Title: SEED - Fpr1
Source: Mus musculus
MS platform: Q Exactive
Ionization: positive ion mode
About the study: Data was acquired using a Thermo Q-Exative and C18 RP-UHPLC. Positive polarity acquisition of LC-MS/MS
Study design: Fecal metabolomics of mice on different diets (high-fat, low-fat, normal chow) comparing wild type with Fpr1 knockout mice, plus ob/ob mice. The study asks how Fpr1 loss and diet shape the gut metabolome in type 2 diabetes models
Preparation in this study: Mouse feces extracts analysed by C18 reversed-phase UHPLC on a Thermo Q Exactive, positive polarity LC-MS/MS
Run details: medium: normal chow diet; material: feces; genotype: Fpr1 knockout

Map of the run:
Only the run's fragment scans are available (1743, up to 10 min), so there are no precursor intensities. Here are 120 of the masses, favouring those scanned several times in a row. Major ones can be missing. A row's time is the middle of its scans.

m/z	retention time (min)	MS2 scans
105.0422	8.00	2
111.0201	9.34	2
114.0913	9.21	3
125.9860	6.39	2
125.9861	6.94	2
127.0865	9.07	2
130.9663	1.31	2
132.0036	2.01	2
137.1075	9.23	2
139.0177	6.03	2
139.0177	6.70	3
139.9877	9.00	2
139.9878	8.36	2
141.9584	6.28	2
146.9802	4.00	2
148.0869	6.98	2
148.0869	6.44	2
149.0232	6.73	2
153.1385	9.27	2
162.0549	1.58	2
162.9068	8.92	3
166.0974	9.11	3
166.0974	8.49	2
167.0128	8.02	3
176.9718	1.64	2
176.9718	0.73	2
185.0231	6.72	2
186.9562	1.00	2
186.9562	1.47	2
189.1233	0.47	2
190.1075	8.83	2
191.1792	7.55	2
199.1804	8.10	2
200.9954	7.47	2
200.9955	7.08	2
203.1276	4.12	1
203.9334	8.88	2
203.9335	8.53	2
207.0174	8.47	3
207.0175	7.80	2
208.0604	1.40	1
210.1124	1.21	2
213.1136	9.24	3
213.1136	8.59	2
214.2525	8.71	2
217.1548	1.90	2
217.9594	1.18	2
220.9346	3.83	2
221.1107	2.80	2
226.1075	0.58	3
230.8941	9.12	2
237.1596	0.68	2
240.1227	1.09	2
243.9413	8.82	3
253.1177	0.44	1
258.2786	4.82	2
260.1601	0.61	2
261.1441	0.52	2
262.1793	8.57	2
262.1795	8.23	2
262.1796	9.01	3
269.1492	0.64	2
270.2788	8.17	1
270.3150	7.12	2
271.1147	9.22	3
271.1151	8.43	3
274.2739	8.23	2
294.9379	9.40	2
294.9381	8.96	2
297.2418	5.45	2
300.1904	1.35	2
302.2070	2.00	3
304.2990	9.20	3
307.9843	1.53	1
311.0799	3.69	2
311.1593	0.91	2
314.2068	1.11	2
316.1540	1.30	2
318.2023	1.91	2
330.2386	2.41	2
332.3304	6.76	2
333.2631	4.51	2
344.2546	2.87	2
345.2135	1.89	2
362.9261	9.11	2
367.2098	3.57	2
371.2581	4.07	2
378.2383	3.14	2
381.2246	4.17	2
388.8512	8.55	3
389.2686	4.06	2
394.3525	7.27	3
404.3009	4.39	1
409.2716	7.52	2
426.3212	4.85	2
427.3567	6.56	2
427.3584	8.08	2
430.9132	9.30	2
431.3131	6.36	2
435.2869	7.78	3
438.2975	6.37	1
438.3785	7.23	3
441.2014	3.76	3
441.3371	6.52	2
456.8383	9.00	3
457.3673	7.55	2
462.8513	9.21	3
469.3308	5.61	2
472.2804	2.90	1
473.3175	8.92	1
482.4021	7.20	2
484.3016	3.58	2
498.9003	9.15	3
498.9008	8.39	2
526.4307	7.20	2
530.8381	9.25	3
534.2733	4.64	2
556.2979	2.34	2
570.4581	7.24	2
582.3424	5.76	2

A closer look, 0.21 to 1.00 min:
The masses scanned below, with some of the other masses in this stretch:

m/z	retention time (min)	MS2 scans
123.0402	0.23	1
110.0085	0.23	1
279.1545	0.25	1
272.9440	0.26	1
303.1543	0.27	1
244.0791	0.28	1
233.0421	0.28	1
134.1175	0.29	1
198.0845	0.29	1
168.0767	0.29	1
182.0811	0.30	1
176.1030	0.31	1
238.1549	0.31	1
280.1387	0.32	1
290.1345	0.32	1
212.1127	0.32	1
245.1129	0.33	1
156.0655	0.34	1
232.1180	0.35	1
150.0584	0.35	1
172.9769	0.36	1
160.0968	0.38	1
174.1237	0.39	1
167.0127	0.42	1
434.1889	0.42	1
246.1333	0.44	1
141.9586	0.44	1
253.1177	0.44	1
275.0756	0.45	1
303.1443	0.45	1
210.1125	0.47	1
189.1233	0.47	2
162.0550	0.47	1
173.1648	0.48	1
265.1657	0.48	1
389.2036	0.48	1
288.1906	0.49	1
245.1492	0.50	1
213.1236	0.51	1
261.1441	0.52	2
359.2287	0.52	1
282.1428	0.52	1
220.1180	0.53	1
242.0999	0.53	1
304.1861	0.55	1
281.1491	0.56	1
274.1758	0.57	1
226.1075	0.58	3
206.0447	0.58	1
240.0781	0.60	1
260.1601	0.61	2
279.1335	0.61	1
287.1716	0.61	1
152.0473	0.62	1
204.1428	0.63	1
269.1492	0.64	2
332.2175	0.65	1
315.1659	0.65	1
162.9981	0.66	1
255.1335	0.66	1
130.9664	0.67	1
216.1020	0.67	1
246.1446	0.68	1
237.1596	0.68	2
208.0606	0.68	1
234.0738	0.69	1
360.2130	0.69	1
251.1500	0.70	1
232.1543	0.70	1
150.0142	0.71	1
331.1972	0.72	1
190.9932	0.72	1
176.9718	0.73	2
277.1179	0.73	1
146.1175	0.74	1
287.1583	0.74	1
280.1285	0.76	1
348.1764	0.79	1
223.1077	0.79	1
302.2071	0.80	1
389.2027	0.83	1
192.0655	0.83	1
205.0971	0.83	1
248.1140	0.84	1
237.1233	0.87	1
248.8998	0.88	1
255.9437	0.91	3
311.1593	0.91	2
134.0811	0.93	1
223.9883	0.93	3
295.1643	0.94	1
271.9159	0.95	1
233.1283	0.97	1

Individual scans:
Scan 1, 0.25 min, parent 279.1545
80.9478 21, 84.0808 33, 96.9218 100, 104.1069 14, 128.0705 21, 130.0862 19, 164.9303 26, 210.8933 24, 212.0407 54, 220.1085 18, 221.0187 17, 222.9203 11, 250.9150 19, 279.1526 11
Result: Ion formula C11H23N2O6+; adduct and structure open. A better scan would help confirm this. Much of the strong signal is not assigned to this ion.

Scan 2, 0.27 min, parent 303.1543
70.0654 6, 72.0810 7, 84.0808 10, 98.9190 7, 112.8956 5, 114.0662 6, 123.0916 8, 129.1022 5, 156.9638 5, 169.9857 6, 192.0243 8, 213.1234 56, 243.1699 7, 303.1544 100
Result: Mass differences fit C6H12O6 to 123.0916. Tentative formulas, best first: C13H23N2O6+, score 0.75. If right, neutral C13H22N2O6, [M+H]+. Assuming C13H23N2O6+: fragments: 213.1234 C10H17N2O3+, 123.0916 C7H11N2+, 84.0808 C5H10N+.

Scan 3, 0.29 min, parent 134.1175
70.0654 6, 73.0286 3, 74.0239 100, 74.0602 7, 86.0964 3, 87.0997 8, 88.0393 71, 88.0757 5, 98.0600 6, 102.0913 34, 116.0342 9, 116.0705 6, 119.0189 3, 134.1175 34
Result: Mass differences fit CH4O to 102.0913. Ion formula C6H16NO2+; adduct and structure open. A better scan would help confirm this. Much of the strong signal is not assigned to this ion.

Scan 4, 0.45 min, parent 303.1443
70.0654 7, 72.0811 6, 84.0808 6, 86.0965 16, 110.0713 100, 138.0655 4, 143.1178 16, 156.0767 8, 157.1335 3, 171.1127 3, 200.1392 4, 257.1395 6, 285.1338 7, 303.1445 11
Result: Assigned ions: 285.1338 C15H17N4O2+, 156.0767 C6H10N3O2+, 143.1178 C7H15N2O+, 110.0713 C5H8N3+, 86.0965 C5H12N+, 70.0654 C4H8N+. Tentatively Histidinyl-Phenylalanine, NC(Cc1cnc[nH]1)C(=O)NC(Cc1ccccc1)C(=O)O or a related isomer (C15H18N4O3, [M+H]+). Confidence 0.52. Class: Carboxylic acids and derivatives.
Candidates for C15H18N4O3 [M+H]+, with the chance of each: Histidinyl-Phenylalanine, NC(Cc1cnc[nH]1)C(=O)NC(Cc1ccccc1)C(=O)O (0.34); Phe-his, NC(Cc1ccccc1)C(=O)NC(Cc1cnc[nH]1)C(=O)O (0.05); something else (0.61)

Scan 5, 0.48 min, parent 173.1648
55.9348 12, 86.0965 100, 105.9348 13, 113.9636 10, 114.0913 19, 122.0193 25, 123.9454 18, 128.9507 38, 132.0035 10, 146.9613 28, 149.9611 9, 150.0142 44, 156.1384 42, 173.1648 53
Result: Mass differences fit NH3 to 156.1384, C3H9N to 114.0913. Ion C9H21N2O+, likely [M+H]+ of C9H20N2O; structure open.

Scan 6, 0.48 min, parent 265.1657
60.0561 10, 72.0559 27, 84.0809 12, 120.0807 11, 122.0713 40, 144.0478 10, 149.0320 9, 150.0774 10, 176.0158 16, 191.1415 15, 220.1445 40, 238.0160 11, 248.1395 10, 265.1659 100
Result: Mass differences fit NH3 to 248.1395, CH3NO to 220.1445. Assigned product ions: 220.1445 C12H18N3O+, 122.0713 C6H8N3+, 120.0807 C8H10N+, 84.0809 C5H10N+. Ion C13H21N4O2+, likely [M+H]+ of C13H20N4O2; structure open. Confidence 0.89.

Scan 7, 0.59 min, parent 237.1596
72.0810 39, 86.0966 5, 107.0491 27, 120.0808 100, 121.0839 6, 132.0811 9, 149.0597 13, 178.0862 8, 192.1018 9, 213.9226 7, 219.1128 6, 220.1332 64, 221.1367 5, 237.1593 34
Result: Mass differences fit NH3 to 220.1332. Peaks explained: 220.1332 C13H18NO2+, 120.0808 C8H10N+, 107.0491 C7H7O+, 72.0810 C4H10N+. [M+H]+ of C13H20N2O2; best candidate, uncertain: N-(4-aminobutyl)-3-(4-hydroxyphenyl)propanimidic acid, NCCCCNC(=O)CCc1ccc(O)cc1. Confidence 0.63.
Candidates for C13H20N2O2 [M+H]+, with the chance of each: N-(4-aminobutyl)-3-(4-hydroxyphenyl)propanimidic acid, NCCCCNC(=O)CCc1ccc(O)cc1 (0.63); N-(4-aminobutyl)-3-(2-hydroxyphenyl)propanamide, NCCCCNC(=O)CCc1ccccc1O (0.05); something else (0.32)

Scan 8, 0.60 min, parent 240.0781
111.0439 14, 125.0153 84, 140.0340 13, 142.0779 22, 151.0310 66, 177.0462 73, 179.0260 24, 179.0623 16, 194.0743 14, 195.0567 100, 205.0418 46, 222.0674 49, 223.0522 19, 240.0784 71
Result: Mass differences fit NH3 to 223.0522, H2O to 222.0674, H2O + NH3 to 205.0418, CH3NO to 195.0567. [M+H]+ of C12H14ClNO2; best candidate, uncertain: Hydroxynorketamine, NC1(c2ccccc2Cl)CCCC(O)C1=O. Confidence 0.70.
Candidates for C12H14ClNO2 [M+H]+, with the chance of each: Hydroxynorketamine, NC1(c2ccccc2Cl)CCCC(O)C1=O (0.70); 2-amino-2-(2-chlorophenyl)-5-hydroxycyclohexan-1-one, NC1(c2ccccc2Cl)CCC(O)CC1=O (0.05); something else (0.25)

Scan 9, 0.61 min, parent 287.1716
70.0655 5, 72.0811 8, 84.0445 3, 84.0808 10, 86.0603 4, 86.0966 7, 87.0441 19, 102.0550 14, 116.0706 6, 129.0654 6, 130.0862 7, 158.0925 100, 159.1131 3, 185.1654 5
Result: Ion formula probably C12H23N4O4+. This ion alone may not settle the call. Confidence 0.66.

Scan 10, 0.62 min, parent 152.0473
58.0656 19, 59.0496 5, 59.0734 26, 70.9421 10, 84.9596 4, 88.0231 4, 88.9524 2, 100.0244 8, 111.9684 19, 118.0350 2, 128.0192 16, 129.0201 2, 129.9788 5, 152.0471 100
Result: Fragments with one fitting formula: 59.0496 C3H7O+, 58.0656 C3H8N+.

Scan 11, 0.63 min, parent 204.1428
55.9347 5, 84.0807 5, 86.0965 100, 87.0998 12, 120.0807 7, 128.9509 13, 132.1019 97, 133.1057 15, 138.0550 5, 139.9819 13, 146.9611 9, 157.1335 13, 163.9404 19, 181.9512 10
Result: Ion C9H19N2O3+, likely [M+H]+ of C9H18N2O3; structure open. What was isolated is the M+1 isotope of that ion. Confidence 0.80.

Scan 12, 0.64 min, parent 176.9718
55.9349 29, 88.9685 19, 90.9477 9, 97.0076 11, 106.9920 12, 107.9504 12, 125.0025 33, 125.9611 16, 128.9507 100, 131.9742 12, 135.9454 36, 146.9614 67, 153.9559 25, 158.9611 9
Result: Reads as inorganic or metal-containing ion. Confidence 0.80.

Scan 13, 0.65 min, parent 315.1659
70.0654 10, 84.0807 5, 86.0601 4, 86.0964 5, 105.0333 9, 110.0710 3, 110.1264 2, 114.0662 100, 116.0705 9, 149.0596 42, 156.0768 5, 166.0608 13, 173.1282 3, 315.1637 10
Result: Ion C13H23N4O5+, likely [M+H]+ of C13H22N4O5; structure open. Confidence 0.81.

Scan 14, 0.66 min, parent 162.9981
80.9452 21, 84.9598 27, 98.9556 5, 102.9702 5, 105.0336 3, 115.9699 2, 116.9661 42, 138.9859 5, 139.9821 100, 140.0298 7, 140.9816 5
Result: Reads as inorganic or metal-containing ion. Confidence 0.80.

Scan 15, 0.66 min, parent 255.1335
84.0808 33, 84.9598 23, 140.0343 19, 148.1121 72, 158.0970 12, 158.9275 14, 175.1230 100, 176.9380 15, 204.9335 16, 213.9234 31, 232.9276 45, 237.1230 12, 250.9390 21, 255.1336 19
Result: Mass differences fit H2O to 237.1230. Ion formula probably C12H19N2O4+. A better scan would help confirm this. Confidence 0.79.
Candidates for C12H18N2O4 [M+H]+, with the chance of each: Furosine, NC(CCCCNCC(=O)c1ccco1)C(=O)O (0.06); Pyridosine, Cc1cc(=O)c(O)cn1CCCCC(N)C(=O)O (0.04); something else (0.90)

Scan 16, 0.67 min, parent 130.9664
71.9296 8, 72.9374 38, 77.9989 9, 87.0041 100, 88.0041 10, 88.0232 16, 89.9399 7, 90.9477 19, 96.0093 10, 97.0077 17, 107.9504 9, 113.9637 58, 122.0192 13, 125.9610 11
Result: Probably not a sample metabolite as such: iron adduct ion, FeC2H5NO2+. Confidence 0.97.

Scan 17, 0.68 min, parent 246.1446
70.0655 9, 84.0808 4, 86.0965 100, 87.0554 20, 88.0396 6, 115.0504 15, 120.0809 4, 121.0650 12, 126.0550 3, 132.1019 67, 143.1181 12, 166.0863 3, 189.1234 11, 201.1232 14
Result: Mass differences fit CH3NO to 201.1232. Assigned product ions: 201.1232 C9H17N2O3+, 143.1181 C7H15N2O+, 132.1019 C6H14NO2+, 115.0504 C4H7N2O2+, 87.0554 C3H7N2O+, 86.0965 C5H12N+. Tentatively Gly-Gly-Leu, CC(C)CC(NC(=O)CNC(=O)CN)C(=O)O or a related isomer (C10H19N3O4, [M+H]+). Confidence 0.60. Class: Carboxylic acids and derivatives.

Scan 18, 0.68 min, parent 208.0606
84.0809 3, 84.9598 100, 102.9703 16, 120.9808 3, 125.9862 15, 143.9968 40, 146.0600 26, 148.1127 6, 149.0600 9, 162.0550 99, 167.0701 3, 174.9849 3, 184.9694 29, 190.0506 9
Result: Probably not a sample metabolite as such: calcium adduct ion, CaC4H14N3O4+. Confidence 0.60.

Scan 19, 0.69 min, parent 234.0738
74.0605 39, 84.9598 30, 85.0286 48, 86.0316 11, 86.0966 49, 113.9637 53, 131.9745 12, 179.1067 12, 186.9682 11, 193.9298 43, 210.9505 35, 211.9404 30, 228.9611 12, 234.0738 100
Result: Ion formula probably C10H13NNaO4+. This ion alone may not settle the call.

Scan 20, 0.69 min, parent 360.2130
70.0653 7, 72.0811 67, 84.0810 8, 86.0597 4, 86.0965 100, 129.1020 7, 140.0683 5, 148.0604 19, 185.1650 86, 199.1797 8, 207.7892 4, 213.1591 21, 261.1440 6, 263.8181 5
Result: Tentatively Leu-Val-Glu, CC(C)CC(N)C(=O)NC(C(=O)NC(CCC(=O)O)C(=O)O)C(C)C or a related isomer (C16H29N3O6, [M+H]+). Confidence 0.50. Class: Polypeptides.
Candidates for C16H29N3O6 [M+H]+, with the chance of each: Leu-Val-Glu, CC(C)CC(N)C(=O)NC(C(=O)NC(CCC(=O)O)C(=O)O)C(C)C (0.08); Val-Leu-Glu, CC(C)CC(NC(=O)C(N)C(C)C)C(=O)NC(CCC(=O)O)C(=O)O (0.06); something else (0.86)

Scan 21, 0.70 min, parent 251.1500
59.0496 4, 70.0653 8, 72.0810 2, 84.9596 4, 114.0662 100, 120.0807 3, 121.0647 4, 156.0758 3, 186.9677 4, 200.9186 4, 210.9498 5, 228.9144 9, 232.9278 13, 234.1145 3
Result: Fragments with one fitting formula: 114.0662 C4H8N3O+, 70.0653 C4H8N+. Tentative formulas, best first: C12H19N4O2+, score 0.12.

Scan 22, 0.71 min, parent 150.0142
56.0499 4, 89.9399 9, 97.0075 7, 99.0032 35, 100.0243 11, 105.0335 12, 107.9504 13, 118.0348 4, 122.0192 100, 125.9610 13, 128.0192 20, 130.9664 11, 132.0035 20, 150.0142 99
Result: Mass differences fit H2O to 132.0035, CO to 122.0192.

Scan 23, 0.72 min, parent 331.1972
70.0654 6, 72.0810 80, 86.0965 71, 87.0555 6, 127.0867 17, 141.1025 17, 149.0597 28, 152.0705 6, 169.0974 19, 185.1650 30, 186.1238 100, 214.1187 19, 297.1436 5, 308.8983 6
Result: Assigned ions: 186.1238 C8H16N3O2+, 185.1650 C10H21N2O+, 86.0965 C5H12N+, 72.0810 C4H10N+. Tentatively Asn-Val-Val, CC(C)C(NC(=O)C(NC(=O)C(N)CC(N)=O)C(C)C)C(=O)O or a related isomer (C14H26N4O5, [M+H]+). Confidence 0.52.
Candidates for C14H26N4O5 [M+H]+, with the chance of each: Asn-Val-Val, CC(C)C(NC(=O)C(NC(=O)C(N)CC(N)=O)C(C)C)C(=O)O (0.37); something else (0.63)

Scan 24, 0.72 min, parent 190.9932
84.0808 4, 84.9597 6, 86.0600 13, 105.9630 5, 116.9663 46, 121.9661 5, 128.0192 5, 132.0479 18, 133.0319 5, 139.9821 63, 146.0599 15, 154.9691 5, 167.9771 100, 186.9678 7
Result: Reads as inorganic or metal-containing ion. Confidence 0.80.

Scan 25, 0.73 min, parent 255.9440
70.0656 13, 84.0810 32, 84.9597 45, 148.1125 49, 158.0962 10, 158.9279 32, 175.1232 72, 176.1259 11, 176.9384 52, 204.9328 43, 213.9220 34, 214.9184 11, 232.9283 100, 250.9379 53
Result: Reads as inorganic or metal-containing ion. A better scan would help confirm this. Confidence 0.78.

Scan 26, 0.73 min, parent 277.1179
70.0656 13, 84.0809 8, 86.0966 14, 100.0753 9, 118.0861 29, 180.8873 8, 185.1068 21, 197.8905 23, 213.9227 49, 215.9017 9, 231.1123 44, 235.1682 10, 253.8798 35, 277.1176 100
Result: Mass differences fit CH2O2 to 231.1123. Ion formula probably C14H17N2O4+. This ion alone may not settle the call. Confidence 0.73.

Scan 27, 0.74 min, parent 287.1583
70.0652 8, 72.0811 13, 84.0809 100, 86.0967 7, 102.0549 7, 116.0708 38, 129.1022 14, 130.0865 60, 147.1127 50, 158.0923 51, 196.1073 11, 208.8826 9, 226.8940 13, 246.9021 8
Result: Fragment formulas: 147.1127 C6H15N2O2+, 130.0865 C6H12NO2+, 116.0708 C5H10NO2+, 84.0809 C5H10N+. Ion formula probably C13H23N2O5+. Confidence 0.51.

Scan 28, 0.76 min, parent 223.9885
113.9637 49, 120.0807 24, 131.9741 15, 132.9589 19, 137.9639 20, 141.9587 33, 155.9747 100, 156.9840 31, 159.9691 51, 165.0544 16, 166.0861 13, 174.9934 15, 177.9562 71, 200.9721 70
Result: Reads as inorganic or metal-containing ion. Confidence 0.80.

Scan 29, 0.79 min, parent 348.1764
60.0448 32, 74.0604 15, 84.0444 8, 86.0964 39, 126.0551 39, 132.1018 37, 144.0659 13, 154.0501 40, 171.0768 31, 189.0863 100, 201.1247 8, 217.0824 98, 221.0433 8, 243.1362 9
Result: Ion C14H26N3O7+, likely [M+H]+ of C14H25N3O7; structure open. Confidence 0.97.
Candidates for C14H25N3O7 [M+H]+, with the chance of each: Ser-Glu-Leu, CC(C)CC(NC(=O)C(CCC(=O)O)NC(=O)C(N)CO)C(=O)O (0.24); Ser-Glu-Ile, CCC(C)C(NC(=O)C(CCC(=O)O)NC(=O)C(N)CO)C(=O)O (0.07); something else (0.69)

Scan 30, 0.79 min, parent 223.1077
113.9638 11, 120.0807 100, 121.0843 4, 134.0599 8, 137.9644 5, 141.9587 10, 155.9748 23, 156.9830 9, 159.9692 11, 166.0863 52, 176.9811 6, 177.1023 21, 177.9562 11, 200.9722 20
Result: Mass differences fit CH2O2 to 177.1023. Fragments: 166.0863 C9H12NO2+, 120.0807 C8H10N+. Likely Glycyl-phenylalanine, NCC(=O)NC(Cc1ccccc1)C(=O)O or a close isomer (C11H14N2O3, [M+H]+). Confidence 0.87. Class: Carboxylic acids and derivatives.

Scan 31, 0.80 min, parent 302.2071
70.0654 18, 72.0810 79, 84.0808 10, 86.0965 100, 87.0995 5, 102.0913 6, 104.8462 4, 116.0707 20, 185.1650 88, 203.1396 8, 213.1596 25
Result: Tentatively Ile-Val-Ala, CCC(C)C(N)C(=O)NC(C(=O)NC(C)C(=O)O)C(C)C or a related isomer (C14H27N3O4, [M+H]+). Confidence 0.51. Class: Polypeptides.
Candidates for C14H27N3O4 [M+H]+, with the chance of each: Ile-Val-Ala, CCC(C)C(N)C(=O)NC(C(=O)NC(C)C(=O)O)C(C)C (0.24); Val-Ile-Ala, CCC(C)C(NC(=O)C(N)C(C)C)C(=O)NC(C)C(=O)O (0.04); Leu-Val-Ala, CC(C)CC(N)C(=O)NC(C(=O)NC(C)C(=O)O)C(C)C (0.03); something else (0.69)

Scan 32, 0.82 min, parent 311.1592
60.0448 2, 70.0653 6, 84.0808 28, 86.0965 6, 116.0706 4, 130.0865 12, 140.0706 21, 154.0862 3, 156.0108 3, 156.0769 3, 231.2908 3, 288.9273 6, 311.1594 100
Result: Peaks explained: 140.0706 C7H10NO2+, 130.0865 C6H12NO2+, 116.0706 C5H10NO2+, 86.0965 C5H12N+, 84.0808 C5H10N+, 70.0653 C4H8N+. Ion formula probably C15H23N2O5+. Confidence 0.72.

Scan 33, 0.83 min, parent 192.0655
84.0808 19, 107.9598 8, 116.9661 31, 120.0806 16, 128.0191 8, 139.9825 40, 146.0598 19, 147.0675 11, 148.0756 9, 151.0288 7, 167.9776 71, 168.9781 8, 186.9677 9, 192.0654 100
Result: Mass differences fit CO2 to 148.0756, CH2O2 to 146.0598. Ion formula probably C10H10NO3+. This spectrum alone may not be enough to confirm it.

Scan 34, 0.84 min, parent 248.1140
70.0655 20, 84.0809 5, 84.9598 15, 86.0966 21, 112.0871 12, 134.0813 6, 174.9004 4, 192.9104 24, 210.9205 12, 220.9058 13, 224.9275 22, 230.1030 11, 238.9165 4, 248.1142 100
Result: Mass differences fit H2O to 230.1030. Ion formula probably C10H18NO6+. A better scan would help confirm this.

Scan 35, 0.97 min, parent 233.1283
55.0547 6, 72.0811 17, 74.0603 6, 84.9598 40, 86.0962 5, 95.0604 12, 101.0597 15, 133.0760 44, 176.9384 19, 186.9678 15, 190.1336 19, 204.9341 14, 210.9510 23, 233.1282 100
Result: Ion formula probably C13H17N2O2+. A better scan would help confirm this.

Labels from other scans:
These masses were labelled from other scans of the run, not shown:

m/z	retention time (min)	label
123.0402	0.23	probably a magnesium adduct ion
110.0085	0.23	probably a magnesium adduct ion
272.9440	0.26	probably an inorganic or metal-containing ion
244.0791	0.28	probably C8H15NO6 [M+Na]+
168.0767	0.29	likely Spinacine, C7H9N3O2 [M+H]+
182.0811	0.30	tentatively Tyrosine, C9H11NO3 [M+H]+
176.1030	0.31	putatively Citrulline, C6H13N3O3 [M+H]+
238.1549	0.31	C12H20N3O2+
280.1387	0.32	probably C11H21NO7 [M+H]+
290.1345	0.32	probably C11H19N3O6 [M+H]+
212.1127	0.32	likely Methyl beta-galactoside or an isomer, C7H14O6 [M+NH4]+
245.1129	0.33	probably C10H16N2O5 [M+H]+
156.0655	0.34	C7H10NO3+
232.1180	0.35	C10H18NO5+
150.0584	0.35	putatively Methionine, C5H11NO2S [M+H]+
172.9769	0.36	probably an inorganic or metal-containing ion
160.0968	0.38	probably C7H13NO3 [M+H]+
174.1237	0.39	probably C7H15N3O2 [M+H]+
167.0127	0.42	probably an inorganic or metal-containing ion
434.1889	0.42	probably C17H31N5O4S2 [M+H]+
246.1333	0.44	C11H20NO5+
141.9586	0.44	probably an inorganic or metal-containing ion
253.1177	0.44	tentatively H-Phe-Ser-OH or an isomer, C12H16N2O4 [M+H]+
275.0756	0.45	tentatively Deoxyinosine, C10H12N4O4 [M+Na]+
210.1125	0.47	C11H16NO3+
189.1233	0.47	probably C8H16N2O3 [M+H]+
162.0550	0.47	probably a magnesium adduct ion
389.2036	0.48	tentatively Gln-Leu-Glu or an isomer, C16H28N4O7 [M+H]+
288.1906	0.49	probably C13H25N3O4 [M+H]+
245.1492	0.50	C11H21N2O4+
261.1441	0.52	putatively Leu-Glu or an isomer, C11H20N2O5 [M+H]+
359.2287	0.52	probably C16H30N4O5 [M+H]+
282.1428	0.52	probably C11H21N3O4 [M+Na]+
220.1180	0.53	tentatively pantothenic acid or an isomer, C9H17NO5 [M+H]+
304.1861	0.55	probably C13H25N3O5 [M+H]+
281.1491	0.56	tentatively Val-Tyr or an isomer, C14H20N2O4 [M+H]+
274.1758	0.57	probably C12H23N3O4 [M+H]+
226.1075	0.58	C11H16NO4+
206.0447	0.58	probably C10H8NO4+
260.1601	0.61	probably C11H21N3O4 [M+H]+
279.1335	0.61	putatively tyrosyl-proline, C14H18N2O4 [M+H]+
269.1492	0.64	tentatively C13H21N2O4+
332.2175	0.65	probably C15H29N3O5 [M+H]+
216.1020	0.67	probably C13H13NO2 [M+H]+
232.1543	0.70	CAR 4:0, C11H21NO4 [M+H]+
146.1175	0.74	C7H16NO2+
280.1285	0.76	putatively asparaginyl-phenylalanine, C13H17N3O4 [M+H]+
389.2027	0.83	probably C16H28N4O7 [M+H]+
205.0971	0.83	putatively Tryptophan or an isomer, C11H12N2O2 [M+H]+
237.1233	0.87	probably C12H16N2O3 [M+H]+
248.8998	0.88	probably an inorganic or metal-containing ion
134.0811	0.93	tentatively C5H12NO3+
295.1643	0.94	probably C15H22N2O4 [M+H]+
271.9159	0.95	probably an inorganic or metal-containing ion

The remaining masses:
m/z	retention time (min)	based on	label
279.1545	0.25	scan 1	probably C11H23N2O6+ (the spectrum may be mixed)
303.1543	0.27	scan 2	unknown
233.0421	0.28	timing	probably [M+K]+ of the molecule that gives 212.1127 (likely Methyl beta-galactoside or an isomer)
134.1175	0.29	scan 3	probably C6H16NO2+ (the spectrum may be mixed)
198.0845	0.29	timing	probably [M+Na]+ of the molecule that gives 176.1030 (putatively Citrulline)
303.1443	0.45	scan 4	tentatively Histidinyl-Phenylalanine or an isomer, C15H18N4O3 [M+H]+
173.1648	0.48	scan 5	probably C9H20N2O [M+H]+
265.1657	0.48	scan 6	probably C13H20N4O2 [M+H]+
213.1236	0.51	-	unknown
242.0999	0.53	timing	probably [M+Na]+ of the molecule that gives 220.1180 (tentatively pantothenic acid or an isomer)
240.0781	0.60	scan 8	tentatively Hydroxynorketamine, C12H14ClNO2 [M+H]+
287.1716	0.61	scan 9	tentatively C12H23N4O4+
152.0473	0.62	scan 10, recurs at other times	unknown (perhaps background, or a peak's tail)
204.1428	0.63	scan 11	perhaps an isotope peak of C9H19N2O3+
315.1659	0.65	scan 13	probably C13H22N4O5 [M+H]+
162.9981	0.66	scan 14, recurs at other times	probably an inorganic or metal-containing ion (perhaps background, or a peak's tail)
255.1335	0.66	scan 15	tentatively C12H19N2O4+
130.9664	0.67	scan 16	probably an iron adduct ion
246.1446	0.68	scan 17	tentatively Gly-Gly-Leu or an isomer, C10H19N3O4 [M+H]+
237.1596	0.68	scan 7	tentatively N-(4-aminobutyl)-3-(4-hydroxyphenyl)propanimidic acid, C13H20N2O2 [M+H]+
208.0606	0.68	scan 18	probably a calcium adduct ion
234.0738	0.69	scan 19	tentatively C10H13NNaO4+
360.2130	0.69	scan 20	tentatively Leu-Val-Glu or an isomer, C16H29N3O6 [M+H]+
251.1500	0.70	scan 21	unknown
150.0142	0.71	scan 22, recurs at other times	unknown (perhaps background, or a peak's tail)
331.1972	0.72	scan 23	tentatively Asn-Val-Val or an isomer, C14H26N4O5 [M+H]+
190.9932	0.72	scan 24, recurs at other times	probably an inorganic or metal-containing ion (perhaps background, or a peak's tail)
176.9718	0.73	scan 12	probably an inorganic or metal-containing ion
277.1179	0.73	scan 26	tentatively C14H17N2O4+
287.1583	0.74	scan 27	tentatively C13H23N2O5+
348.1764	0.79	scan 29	probably C14H25N3O7 [M+H]+
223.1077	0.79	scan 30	likely Glycyl-phenylalanine or an isomer, C11H14N2O3 [M+H]+
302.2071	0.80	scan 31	tentatively Ile-Val-Ala or an isomer, C14H27N3O4 [M+H]+
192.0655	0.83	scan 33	tentatively C10H10NO3+
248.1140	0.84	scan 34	tentatively C10H18NO6+
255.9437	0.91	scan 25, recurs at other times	probably an inorganic or metal-containing ion (perhaps background, or a peak's tail)
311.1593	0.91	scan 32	tentatively C15H23N2O5+
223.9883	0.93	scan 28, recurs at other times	probably an inorganic or metal-containing ion (perhaps background, or a peak's tail)
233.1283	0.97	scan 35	tentatively C13H17N2O2+

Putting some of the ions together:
- At 0.31 min, 2 masses probably come from one molecule, putatively Citrulline (C6H13N3O3): 176.1030 [M+H]+ and 198.0845 [M+Na]+.
- At 0.32 min, 2 masses probably come from one molecule, likely Methyl beta-galactoside or an isomer (C7H14O6): 212.1127 [M+NH4]+ and 233.0421 [M+K]+.
- At 0.53 min, 2 masses probably come from one molecule, tentatively pantothenic acid or an isomer (C9H17NO5): 220.1180 [M+H]+ and 242.0999 [M+Na]+.